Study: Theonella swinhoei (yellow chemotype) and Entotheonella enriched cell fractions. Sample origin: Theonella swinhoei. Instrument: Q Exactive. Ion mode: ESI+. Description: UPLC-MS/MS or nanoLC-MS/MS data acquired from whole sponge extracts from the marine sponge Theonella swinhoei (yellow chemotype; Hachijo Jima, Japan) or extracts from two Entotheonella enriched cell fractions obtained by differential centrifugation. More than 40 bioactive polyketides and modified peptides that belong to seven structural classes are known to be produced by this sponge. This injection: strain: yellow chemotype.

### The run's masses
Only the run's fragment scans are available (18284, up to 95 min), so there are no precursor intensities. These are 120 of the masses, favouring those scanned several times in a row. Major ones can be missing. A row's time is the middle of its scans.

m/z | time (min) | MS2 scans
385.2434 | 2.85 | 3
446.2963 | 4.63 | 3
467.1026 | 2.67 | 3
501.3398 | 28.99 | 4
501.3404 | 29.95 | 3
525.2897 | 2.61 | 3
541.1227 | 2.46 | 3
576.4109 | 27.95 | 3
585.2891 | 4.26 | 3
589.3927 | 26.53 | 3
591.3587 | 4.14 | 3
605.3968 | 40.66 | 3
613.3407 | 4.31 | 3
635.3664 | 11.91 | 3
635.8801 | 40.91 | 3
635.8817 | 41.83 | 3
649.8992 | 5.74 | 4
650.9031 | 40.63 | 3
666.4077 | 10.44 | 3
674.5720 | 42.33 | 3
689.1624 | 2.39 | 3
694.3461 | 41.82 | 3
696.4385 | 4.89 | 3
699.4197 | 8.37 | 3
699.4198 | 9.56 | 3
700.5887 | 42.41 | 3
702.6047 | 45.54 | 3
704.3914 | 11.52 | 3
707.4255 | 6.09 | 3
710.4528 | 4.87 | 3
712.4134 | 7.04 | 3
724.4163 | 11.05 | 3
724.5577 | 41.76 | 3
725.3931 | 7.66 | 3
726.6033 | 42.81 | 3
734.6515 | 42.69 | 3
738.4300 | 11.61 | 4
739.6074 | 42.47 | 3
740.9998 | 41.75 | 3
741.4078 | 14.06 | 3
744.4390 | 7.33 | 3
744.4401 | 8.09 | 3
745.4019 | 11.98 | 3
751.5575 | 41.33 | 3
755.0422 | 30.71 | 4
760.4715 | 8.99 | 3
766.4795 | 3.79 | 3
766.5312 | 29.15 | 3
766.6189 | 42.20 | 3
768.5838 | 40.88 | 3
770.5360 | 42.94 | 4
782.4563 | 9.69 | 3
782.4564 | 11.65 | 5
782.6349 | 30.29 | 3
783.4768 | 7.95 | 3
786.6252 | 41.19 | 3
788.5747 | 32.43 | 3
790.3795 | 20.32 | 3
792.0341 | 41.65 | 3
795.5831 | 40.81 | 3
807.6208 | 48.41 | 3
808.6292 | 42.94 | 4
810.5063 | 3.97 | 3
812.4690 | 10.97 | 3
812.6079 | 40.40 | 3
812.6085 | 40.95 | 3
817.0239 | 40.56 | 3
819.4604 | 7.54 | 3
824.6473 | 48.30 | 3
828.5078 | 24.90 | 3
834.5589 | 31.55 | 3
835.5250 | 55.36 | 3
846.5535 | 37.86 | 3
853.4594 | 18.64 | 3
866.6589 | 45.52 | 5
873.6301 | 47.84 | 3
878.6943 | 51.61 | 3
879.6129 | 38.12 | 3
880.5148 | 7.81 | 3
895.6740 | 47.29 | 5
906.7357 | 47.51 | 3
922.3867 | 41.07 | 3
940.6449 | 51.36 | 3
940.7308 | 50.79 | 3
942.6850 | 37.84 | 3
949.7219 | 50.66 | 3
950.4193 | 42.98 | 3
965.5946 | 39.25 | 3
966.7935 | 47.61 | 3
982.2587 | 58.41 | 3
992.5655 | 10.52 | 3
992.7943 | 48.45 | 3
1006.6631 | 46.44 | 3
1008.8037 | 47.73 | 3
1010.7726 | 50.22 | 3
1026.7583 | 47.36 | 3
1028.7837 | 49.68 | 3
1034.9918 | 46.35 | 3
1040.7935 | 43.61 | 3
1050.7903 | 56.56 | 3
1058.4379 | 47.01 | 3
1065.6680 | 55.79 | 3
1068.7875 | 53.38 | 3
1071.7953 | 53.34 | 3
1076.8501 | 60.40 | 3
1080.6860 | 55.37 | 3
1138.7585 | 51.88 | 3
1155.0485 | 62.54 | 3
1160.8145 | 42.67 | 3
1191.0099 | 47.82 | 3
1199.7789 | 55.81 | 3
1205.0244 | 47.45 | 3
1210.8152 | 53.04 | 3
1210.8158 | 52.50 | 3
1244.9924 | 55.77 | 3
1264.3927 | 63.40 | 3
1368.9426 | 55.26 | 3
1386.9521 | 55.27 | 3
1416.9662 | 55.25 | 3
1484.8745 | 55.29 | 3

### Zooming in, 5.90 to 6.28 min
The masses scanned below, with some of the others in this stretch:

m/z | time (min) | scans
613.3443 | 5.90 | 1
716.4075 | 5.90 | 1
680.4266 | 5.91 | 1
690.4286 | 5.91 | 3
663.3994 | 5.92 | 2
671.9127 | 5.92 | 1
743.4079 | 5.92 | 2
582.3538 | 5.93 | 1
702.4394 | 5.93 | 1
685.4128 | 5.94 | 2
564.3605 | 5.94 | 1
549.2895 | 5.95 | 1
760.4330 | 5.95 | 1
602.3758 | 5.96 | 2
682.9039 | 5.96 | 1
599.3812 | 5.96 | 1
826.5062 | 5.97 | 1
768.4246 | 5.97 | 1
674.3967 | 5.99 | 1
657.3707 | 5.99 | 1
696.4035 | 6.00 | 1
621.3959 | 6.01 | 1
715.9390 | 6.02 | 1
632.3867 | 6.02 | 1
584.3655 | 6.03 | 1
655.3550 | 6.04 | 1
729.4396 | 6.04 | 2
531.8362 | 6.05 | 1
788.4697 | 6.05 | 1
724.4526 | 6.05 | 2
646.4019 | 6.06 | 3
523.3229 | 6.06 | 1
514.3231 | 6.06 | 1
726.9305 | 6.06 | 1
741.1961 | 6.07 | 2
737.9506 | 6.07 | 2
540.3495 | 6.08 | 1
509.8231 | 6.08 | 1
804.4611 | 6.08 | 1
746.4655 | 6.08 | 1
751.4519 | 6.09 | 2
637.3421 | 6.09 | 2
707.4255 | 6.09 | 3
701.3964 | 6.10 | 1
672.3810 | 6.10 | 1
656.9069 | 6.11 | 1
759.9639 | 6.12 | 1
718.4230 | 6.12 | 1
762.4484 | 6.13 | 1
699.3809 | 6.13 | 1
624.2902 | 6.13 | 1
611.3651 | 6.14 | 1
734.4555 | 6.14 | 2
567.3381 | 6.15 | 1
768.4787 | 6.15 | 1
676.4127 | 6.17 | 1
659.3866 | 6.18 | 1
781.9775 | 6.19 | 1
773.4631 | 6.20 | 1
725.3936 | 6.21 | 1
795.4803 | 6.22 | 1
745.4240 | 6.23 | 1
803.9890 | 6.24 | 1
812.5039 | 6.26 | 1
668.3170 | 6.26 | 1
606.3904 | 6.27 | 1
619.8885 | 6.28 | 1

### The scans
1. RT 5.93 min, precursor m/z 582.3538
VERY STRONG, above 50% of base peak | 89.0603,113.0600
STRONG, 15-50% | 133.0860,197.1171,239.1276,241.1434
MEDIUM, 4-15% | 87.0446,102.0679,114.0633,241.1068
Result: Candidate ion formulas, none certain: C31H53NO7P+, score 0.39. Low-mass fragments fit 89.0603 C4H9O2+, 87.0446 C4H7O2+. Commonly read as 89.0603 (polyethylene glycol unit), though other structures fit.

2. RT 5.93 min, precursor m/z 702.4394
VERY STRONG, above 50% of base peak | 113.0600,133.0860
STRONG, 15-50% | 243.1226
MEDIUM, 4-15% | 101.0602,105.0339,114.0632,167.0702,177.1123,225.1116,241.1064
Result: Candidate ion formulas, none certain: C43H60NO7+, score 0.16; C36H64NO12+, score 0.15.

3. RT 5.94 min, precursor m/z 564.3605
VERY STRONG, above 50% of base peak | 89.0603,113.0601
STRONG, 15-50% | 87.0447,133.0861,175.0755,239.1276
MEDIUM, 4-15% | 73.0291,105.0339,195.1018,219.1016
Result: Tentatively dodecaethylene glycol, OCCOCCOCCOCCOCCOCCOCCOCCOCCOCCOCCOCCO or a related isomer (C24H50O13, [M+NH4]+). Confidence 0.53.
Peak assignments: 73.0291: C3H5O2+; 87.0447: C4H7O2+; 89.0603: C4H9O2+; 105.0339: C7H5O+; 113.0601: C6H9O2+; 175.0755: C11H11O2+; 195.1018: C11H15O3+; 219.1016: C13H15O3+; 239.1276: C13H19O4+
Structure candidates for C24H50O13 [M+NH4]+, most likely first: dodecaethylene glycol, OCCOCCOCCOCCOCCOCCOCCOCCOCCOCCOCCOCCO 0.21; other 0.79

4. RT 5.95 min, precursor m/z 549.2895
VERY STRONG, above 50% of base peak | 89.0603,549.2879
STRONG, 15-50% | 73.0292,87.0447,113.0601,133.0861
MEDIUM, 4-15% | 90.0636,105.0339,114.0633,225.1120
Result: Best ion formula, uncertain: C24H46NaO12+. Another ion of the same compound would help confirm this. Confidence 0.56.
Peak assignments: 73.0292: C3H5O2+; 87.0447: C4H7O2+; 89.0603: C4H9O2+; 105.0339: C7H5O+; 113.0601: C6H9O2+; 549.2879: precursor

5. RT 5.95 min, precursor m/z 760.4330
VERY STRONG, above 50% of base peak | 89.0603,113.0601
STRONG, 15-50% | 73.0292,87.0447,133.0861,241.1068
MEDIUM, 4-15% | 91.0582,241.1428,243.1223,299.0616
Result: Low-mass fragments fit 89.0603 C4H9O2+, 87.0447 C4H7O2+, 73.0292 C3H5O2+. Commonly read as 89.0603 (polyethylene glycol unit), though other structures fit.

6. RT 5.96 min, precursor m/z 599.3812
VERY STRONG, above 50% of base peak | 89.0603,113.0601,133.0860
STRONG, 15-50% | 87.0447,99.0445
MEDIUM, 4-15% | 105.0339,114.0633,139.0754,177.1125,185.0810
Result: Candidate ion formulas, none certain: C32H55O10+, score 0.13. Low-mass fragments fit 89.0603 C4H9O2+, 87.0447 C4H7O2+. Commonly read as 89.0603 (polyethylene glycol unit), though other structures fit.

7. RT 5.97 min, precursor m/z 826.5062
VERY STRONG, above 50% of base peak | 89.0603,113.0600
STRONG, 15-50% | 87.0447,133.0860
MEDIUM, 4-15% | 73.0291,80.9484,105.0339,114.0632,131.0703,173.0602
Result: Low-mass fragments fit 89.0603 C4H9O2+, 87.0447 C4H7O2+, 73.0291 C3H5O2+. Commonly read as 89.0603 (polyethylene glycol unit), though other structures fit.

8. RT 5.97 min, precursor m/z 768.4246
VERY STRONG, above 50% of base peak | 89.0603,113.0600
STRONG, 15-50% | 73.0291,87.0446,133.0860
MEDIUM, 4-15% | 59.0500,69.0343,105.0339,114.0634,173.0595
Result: Low-mass fragments fit 89.0603 C4H9O2+, 87.0446 C4H7O2+, 73.0291 C3H5O2+, 59.0500 C3H7O+. Commonly read as 89.0603 (polyethylene glycol unit), though other structures fit.

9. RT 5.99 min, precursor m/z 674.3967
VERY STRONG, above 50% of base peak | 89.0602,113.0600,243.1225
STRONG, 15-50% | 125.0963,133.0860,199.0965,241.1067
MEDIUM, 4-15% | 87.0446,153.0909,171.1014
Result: Candidate ion formulas, none certain: C30H60NO15+, score 0.08. Low-mass fragments fit 89.0602 C4H9O2+, 87.0446 C4H7O2+. Commonly read as 89.0602 (polyethylene glycol unit), though other structures fit.

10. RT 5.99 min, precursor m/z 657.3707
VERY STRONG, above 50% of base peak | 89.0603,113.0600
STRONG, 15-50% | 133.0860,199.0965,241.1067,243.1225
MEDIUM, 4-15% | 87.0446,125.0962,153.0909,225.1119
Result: Candidate ion formulas, none certain: C30H57O15+, score 0.15. Low-mass fragments fit 89.0603 C4H9O2+, 87.0446 C4H7O2+. Commonly read as 89.0603 (polyethylene glycol unit), though other structures fit.

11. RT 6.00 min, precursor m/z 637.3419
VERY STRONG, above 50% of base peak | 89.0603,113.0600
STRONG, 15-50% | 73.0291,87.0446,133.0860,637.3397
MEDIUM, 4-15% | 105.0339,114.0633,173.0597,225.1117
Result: [M+Na]+ of C28H54O14; best candidate, uncertain: C=C(C)C(=O)OCCOCCOCCOCCOCCOCCOCCOCCOCCOCCOCCOCCO. Another ion of the same compound would help confirm this. Confidence 0.57.
Peak assignments: 73.0291: C3H5O2+; 87.0446: C4H7O2+; 89.0603: C4H9O2+; 105.0339: C7H5O+; 113.0600: C6H9O2+; 637.3397: precursor

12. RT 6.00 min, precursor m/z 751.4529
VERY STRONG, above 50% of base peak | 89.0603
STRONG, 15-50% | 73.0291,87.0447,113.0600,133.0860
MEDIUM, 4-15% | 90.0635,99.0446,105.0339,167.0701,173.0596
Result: Low-mass fragments fit 89.0603 C4H9O2+, 87.0447 C4H7O2+, 73.0291 C3H5O2+. Commonly read as 89.0603 (polyethylene glycol unit), though other structures fit.

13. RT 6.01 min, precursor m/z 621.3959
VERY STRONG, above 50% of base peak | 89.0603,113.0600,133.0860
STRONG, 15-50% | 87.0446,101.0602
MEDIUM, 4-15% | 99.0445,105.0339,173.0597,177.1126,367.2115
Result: Candidate ion formulas, none certain: C35H57O9+, score 0.08. Low-mass fragments fit 89.0603 C4H9O2+, 87.0446 C4H7O2+. Commonly read as 89.0603 (polyethylene glycol unit), though other structures fit.

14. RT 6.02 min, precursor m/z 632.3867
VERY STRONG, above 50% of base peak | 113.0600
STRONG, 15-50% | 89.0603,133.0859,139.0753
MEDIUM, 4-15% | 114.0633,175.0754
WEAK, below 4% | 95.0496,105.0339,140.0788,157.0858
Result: Likely formula C28H54O14 ([M+NH4]+, ion C28H58NO14+). Confidence 0.78.
Peak assignments: 89.0603: C4H9O2+; 113.0600: C6H9O2+; 139.0753: C8H11O2+; 175.0754: C11H11O2+
Structure candidates for C28H54O14 [M+NH4]+, most likely first: C=C(C)C(=O)OCCOCCOCCOCCOCCOCCOCCOCCOCCOCCOCCOCCO 0.58; other 0.42

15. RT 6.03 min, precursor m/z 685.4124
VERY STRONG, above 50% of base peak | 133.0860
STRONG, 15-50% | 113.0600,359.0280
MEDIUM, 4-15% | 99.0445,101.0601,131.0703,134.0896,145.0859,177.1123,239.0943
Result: Candidate ion formulas, none certain: C36H61O12+, score 0.14.

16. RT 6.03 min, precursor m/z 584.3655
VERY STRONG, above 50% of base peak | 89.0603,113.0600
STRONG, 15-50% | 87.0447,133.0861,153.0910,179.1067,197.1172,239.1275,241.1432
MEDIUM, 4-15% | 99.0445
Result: Best ion formula, uncertain: C27H54NO12+. Confidence 0.65.
Peak assignments: 87.0447: C4H7O2+; 89.0603: C4H9O2+; 99.0445: C5H7O2+; 113.0600: C6H9O2+; 153.0910: C9H13O2+; 179.1067: C11H15O2+; 197.1172: C11H17O3+; 239.1275: C13H19O4+; 241.1432: C13H21O4+

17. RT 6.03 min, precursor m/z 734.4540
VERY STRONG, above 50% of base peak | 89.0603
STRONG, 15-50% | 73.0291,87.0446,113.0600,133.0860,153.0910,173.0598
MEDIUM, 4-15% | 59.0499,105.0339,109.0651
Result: Low-mass fragments fit 89.0603 C4H9O2+, 87.0446 C4H7O2+, 73.0291 C3H5O2+, 59.0499 C3H7O+. Commonly read as 89.0603 (polyethylene glycol unit), though other structures fit.

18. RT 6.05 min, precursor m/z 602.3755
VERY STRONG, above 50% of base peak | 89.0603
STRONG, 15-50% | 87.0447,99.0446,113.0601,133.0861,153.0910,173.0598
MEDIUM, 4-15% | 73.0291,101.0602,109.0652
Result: Low-mass fragments fit 89.0603 C4H9O2+, 87.0447 C4H7O2+, 73.0291 C3H5O2+. Commonly read as 89.0603 (polyethylene glycol unit), though other structures fit.

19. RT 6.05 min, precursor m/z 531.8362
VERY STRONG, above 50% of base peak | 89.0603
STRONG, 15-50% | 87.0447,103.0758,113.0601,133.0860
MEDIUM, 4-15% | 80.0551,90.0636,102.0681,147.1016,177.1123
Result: Low-mass fragments fit 89.0603 C4H9O2+, 87.0447 C4H7O2+. Commonly read as 89.0603 (polyethylene glycol unit), though other structures fit.

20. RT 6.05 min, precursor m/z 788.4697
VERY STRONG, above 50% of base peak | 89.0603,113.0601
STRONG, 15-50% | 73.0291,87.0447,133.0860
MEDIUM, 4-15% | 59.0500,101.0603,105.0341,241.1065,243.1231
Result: Low-mass fragments fit 89.0603 C4H9O2+, 87.0447 C4H7O2+, 73.0291 C3H5O2+, 59.0500 C3H7O+. Commonly read as 89.0603 (polyethylene glycol unit), though other structures fit.

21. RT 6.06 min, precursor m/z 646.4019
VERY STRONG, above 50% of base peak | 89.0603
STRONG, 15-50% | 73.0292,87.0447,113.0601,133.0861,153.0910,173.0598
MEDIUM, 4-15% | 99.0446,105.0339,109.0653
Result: Low-mass fragments fit 89.0603 C4H9O2+, 87.0447 C4H7O2+, 73.0292 C3H5O2+. Commonly read as 89.0603 (polyethylene glycol unit), though other structures fit.

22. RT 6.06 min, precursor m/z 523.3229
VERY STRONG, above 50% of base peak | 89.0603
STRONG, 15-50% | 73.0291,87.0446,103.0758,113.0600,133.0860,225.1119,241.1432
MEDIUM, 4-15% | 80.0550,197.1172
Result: Candidate ion formulas, none certain: C29H47O8+, score 0.15; C27H48NaO8+, score 0.09. Low-mass fragments fit 89.0603 C4H9O2+, 87.0446 C4H7O2+, 73.0291 C3H5O2+. Commonly read as 89.0603 (polyethylene glycol unit), though other structures fit.

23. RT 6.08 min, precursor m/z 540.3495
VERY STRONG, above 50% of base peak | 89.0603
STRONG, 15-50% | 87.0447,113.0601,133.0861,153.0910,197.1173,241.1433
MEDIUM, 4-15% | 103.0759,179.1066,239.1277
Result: Best ion formula, uncertain: C29H50NO8+. The call may need more than this one scan. Confidence 0.53.
Peak assignments: 87.0447: C4H7O2+; 103.0759: C5H11O2+; 113.0601: C6H9O2+; 153.0910: C9H13O2+; 179.1066: C11H15O2+; 197.1173: C11H17O3+; 239.1277: C13H19O4+; 241.1433: C13H21O4+

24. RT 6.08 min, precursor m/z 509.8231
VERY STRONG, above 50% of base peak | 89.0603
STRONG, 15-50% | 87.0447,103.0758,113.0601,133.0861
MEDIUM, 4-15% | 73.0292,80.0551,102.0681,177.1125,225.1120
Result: Low-mass fragments fit 89.0603 C4H9O2+, 87.0447 C4H7O2+, 73.0292 C3H5O2+. Commonly read as 89.0603 (polyethylene glycol unit), though other structures fit.

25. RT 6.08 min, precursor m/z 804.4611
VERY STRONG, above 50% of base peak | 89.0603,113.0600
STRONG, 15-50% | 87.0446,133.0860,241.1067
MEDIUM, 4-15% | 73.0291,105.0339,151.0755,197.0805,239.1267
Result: Low-mass fragments fit 89.0603 C4H9O2+, 87.0446 C4H7O2+, 73.0291 C3H5O2+. Commonly read as 89.0603 (polyethylene glycol unit), though other structures fit.

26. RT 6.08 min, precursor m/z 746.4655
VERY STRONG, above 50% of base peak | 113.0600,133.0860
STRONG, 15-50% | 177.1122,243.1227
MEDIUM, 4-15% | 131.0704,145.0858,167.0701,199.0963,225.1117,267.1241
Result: Candidate ion formulas, none certain: C38H68NO13+, score 0.25; C45H64NO8+, score 0.17.

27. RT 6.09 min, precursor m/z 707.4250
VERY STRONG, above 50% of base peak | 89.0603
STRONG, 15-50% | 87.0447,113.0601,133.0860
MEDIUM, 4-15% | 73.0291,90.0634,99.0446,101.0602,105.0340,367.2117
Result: Low-mass fragments fit 89.0603 C4H9O2+, 87.0447 C4H7O2+, 73.0291 C3H5O2+. Commonly read as 89.0603 (polyethylene glycol unit), though other structures fit.

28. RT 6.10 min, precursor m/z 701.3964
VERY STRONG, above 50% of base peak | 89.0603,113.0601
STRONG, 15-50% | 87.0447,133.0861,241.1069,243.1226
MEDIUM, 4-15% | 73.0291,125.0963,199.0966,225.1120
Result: The ion is C32H61O16+. Another ion of the same compound would help confirm this. Confidence 0.93.
Peak assignments: 73.0291: C3H5O2+; 87.0447: C4H7O2+; 89.0603: C4H9O2+; 113.0601: C6H9O2+; 125.0963: C8H13O+; 199.0966: C10H15O4+; 225.1120: C12H17O4+; 241.1069: C12H17O5+; 243.1226: C12H19O5+

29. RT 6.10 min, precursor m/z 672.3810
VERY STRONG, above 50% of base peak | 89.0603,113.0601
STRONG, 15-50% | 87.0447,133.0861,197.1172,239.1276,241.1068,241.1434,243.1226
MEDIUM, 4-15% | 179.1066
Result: Candidate ion formulas, none certain: C30H58NO15+, score 0.24. Low-mass fragments fit 89.0603 C4H9O2+, 87.0447 C4H7O2+. Commonly read as 89.0603 (polyethylene glycol unit), though other structures fit.

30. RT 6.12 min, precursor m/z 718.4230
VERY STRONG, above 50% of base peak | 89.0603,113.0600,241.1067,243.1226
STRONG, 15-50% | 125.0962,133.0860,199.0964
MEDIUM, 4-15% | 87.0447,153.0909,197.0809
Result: Likely formula C32H60O16 ([M+NH4]+, ion C32H64NO16+). Confidence 0.97.
Peak assignments: 87.0447: C4H7O2+; 89.0603: C4H9O2+; 113.0600: C6H9O2+; 125.0962: C8H13O+; 153.0909: C9H13O2+; 197.0809: C10H13O4+; 199.0964: C10H15O4+; 241.1067: C12H17O5+; 243.1226: C12H19O5+

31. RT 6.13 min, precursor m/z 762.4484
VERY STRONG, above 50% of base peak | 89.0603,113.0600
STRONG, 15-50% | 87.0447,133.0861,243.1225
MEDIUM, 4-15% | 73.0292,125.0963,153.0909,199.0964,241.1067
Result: Low-mass fragments fit 89.0603 C4H9O2+, 87.0447 C4H7O2+, 73.0292 C3H5O2+. Commonly read as 89.0603 (polyethylene glycol unit), though other structures fit.

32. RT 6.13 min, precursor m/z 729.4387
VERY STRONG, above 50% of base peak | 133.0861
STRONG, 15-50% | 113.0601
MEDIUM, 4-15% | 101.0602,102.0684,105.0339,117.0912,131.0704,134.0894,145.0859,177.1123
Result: Candidate ion formulas, none certain: C38H65O13+, score 0.17; C45H61O8+, score 0.08.

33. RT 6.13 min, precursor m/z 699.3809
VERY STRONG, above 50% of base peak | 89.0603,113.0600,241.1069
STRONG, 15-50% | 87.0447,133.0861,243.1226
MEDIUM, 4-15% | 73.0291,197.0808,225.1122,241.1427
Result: Candidate ion formulas, none certain: C32H59O16+, score 0.28. Low-mass fragments fit 89.0603 C4H9O2+, 87.0447 C4H7O2+, 73.0291 C3H5O2+. Commonly read as 89.0603 (polyethylene glycol unit), though other structures fit.

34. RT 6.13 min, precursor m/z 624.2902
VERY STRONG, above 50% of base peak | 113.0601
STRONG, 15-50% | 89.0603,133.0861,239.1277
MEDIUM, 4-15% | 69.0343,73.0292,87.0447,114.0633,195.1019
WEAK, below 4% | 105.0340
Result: Candidate ion formulas, none certain: C27H46NO15+, score 0.12. Low-mass fragments fit 89.0603 C4H9O2+, 87.0447 C4H7O2+, 73.0292 C3H5O2+. Commonly read as 89.0603 (polyethylene glycol unit), though other structures fit.

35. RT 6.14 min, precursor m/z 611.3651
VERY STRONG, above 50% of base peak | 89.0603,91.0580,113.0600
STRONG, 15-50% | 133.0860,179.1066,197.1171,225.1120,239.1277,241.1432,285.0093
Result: Low-mass fragments fit 89.0603 C4H9O2+. Commonly read as 89.0603 (polyethylene glycol unit), though other structures fit.

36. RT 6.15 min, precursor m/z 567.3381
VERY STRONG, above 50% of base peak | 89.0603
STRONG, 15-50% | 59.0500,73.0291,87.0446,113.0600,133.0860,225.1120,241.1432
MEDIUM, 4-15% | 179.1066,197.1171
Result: Best ion formula, uncertain: C27H51O12+. The call may need more than this one scan. Confidence 0.52.
Peak assignments: 59.0500: C3H7O+; 73.0291: C3H5O2+; 87.0446: C4H7O2+; 89.0603: C4H9O2+; 113.0600: C6H9O2+; 179.1066: C11H15O2+; 197.1171: C11H17O3+; 225.1120: C12H17O4+; 241.1432: C13H21O4+

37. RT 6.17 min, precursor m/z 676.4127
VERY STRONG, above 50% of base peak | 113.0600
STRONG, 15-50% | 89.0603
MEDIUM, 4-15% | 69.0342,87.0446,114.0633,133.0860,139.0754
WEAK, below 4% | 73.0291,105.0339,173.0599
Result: Likely formula C30H58O15 ([M+NH4]+, ion C30H62NO15+). Confidence 0.72.
Peak assignments: 69.0342: C4H5O+; 87.0446: C4H7O2+; 89.0603: C4H9O2+; 113.0600: C6H9O2+; 139.0754: C8H11O2+
Structure candidates for C30H58O15 [M+NH4]+, most likely first: C=C(C)C(=O)OCCOCCOCCOCCOCCOCCOCCOCCOCCOCCOCCOCCOCCO 0.60; other 0.40

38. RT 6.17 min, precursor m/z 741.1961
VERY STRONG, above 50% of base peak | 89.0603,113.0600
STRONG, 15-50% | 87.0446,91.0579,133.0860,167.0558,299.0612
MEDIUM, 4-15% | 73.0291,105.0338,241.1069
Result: Low-mass fragments fit 89.0603 C4H9O2+, 87.0446 C4H7O2+, 73.0291 C3H5O2+. Commonly read as 89.0603 (polyethylene glycol unit), though other structures fit.

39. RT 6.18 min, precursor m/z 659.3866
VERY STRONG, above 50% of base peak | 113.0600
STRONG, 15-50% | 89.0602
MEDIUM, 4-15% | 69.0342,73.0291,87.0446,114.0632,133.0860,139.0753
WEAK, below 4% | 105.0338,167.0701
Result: Best ion formula, uncertain: C30H59O15+. Another ion of the same compound would help confirm this. Confidence 0.70.
Peak assignments: 69.0342: C4H5O+; 73.0291: C3H5O2+; 87.0446: C4H7O2+; 89.0602: C4H9O2+; 113.0600: C6H9O2+; 139.0753: C8H11O2+

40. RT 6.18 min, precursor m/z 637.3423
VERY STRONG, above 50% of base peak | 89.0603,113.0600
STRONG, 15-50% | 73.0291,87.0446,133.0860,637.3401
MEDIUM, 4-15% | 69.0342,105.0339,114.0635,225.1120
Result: Candidate ion formulas, none certain: C30H53O14+, score 0.18. Low-mass fragments fit 89.0603 C4H9O2+, 87.0446 C4H7O2+, 73.0291 C3H5O2+. Commonly read as 89.0603 (polyethylene glycol unit), though other structures fit.

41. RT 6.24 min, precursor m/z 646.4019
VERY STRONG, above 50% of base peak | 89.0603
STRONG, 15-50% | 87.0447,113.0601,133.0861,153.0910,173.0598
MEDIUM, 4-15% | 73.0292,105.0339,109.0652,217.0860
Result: Low-mass fragments fit 89.0603 C4H9O2+, 87.0447 C4H7O2+, 73.0292 C3H5O2+. Commonly read as 89.0603 (polyethylene glycol unit), though other structures fit.

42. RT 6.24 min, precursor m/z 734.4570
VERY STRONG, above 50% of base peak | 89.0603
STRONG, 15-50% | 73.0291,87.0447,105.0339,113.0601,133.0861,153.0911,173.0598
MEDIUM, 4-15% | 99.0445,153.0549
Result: Low-mass fragments fit 89.0603 C4H9O2+, 87.0447 C4H7O2+, 73.0291 C3H5O2+. Commonly read as 89.0603 (polyethylene glycol unit), though other structures fit.

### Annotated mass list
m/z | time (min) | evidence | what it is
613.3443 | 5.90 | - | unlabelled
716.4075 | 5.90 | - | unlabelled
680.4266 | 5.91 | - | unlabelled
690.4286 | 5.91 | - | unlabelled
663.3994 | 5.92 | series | likely a PEG-type polymer or detergent, one of a series with steps of C2H4O
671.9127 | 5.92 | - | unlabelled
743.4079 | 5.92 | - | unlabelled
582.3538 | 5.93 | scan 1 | unlabelled
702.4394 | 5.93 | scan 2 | unlabelled
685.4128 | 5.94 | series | likely a PEG-type polymer or detergent, one of a series with steps of C2H4O
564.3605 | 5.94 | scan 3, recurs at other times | tentatively dodecaethylene glycol or an isomer, C24H50O13 [M+NH4]+, usually a lab contaminant (perhaps background, or a peak's tail)
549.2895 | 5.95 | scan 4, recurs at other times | tentatively C24H46NaO12+ (perhaps background, or a peak's tail)
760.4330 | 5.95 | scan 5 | unlabelled
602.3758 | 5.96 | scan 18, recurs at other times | unlabelled (perhaps background, or a peak's tail)
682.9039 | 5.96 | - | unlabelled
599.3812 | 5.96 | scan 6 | unlabelled
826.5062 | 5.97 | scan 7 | unlabelled
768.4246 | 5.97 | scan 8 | unlabelled
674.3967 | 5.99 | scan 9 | unlabelled
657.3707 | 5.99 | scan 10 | unlabelled
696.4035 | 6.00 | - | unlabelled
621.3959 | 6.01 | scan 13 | unlabelled
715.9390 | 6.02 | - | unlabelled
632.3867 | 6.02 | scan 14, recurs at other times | probably C28H54O14 [M+NH4]+ (perhaps background, or a peak's tail)
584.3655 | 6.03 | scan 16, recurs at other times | tentatively C27H54NO12+ (perhaps background, or a peak's tail)
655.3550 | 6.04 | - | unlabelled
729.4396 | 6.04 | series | likely a PEG-type polymer or detergent, one of a series with steps of C2H4O
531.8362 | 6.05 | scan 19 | unlabelled
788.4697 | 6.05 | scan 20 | unlabelled
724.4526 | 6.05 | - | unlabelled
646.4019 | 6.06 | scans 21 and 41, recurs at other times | unlabelled (perhaps background, or a peak's tail)
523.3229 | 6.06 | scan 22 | unlabelled
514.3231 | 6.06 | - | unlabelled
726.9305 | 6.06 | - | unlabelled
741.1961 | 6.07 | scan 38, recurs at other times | unlabelled (perhaps background, or a peak's tail)
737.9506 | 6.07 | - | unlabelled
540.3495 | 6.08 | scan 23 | tentatively C29H50NO8+
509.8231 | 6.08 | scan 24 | unlabelled
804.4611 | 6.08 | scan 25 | unlabelled
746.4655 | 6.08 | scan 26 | unlabelled
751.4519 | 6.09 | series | likely a PEG-type polymer or detergent, one of a series with steps of C2H4O
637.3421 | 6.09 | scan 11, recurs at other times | tentatively C=C(C)C(=O)OCCOCCOCCOCCOCCOCCOCCOCCOCCOCCOCCOCCO, C28H54O14 [M+Na]+, usually a lab contaminant (perhaps background, or a peak's tail)
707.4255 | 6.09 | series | likely a PEG-type polymer or detergent, one of a series with steps of C2H4O
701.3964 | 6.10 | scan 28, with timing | probably [M+H]+ of the molecule that gives 718.4230 (C32H60O16)
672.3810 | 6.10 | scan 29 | unlabelled
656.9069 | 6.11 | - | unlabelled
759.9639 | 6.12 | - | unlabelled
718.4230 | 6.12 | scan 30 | probably C32H60O16 [M+NH4]+
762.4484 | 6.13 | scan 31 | unlabelled
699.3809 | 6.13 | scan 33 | unlabelled
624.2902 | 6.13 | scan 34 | unlabelled
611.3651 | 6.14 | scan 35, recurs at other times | unlabelled (perhaps background, or a peak's tail)
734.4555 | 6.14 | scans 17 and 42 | unlabelled
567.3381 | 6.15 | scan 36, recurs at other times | tentatively C27H51O12+ (perhaps background, or a peak's tail)
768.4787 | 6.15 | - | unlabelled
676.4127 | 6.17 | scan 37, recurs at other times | probably C30H58O15 [M+NH4]+ (perhaps background, or a peak's tail)
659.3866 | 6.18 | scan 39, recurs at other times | tentatively C30H59O15+ (perhaps background, or a peak's tail)
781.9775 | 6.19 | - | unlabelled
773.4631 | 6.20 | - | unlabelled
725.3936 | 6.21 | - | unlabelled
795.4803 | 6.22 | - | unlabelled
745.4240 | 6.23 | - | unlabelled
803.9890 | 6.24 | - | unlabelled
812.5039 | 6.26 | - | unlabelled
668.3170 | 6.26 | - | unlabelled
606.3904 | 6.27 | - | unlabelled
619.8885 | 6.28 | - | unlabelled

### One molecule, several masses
- At 6.12 min, 2 masses probably come from one molecule, C32H60O16: 718.4230 [M+NH4]+ and 701.3964 [M+H]+.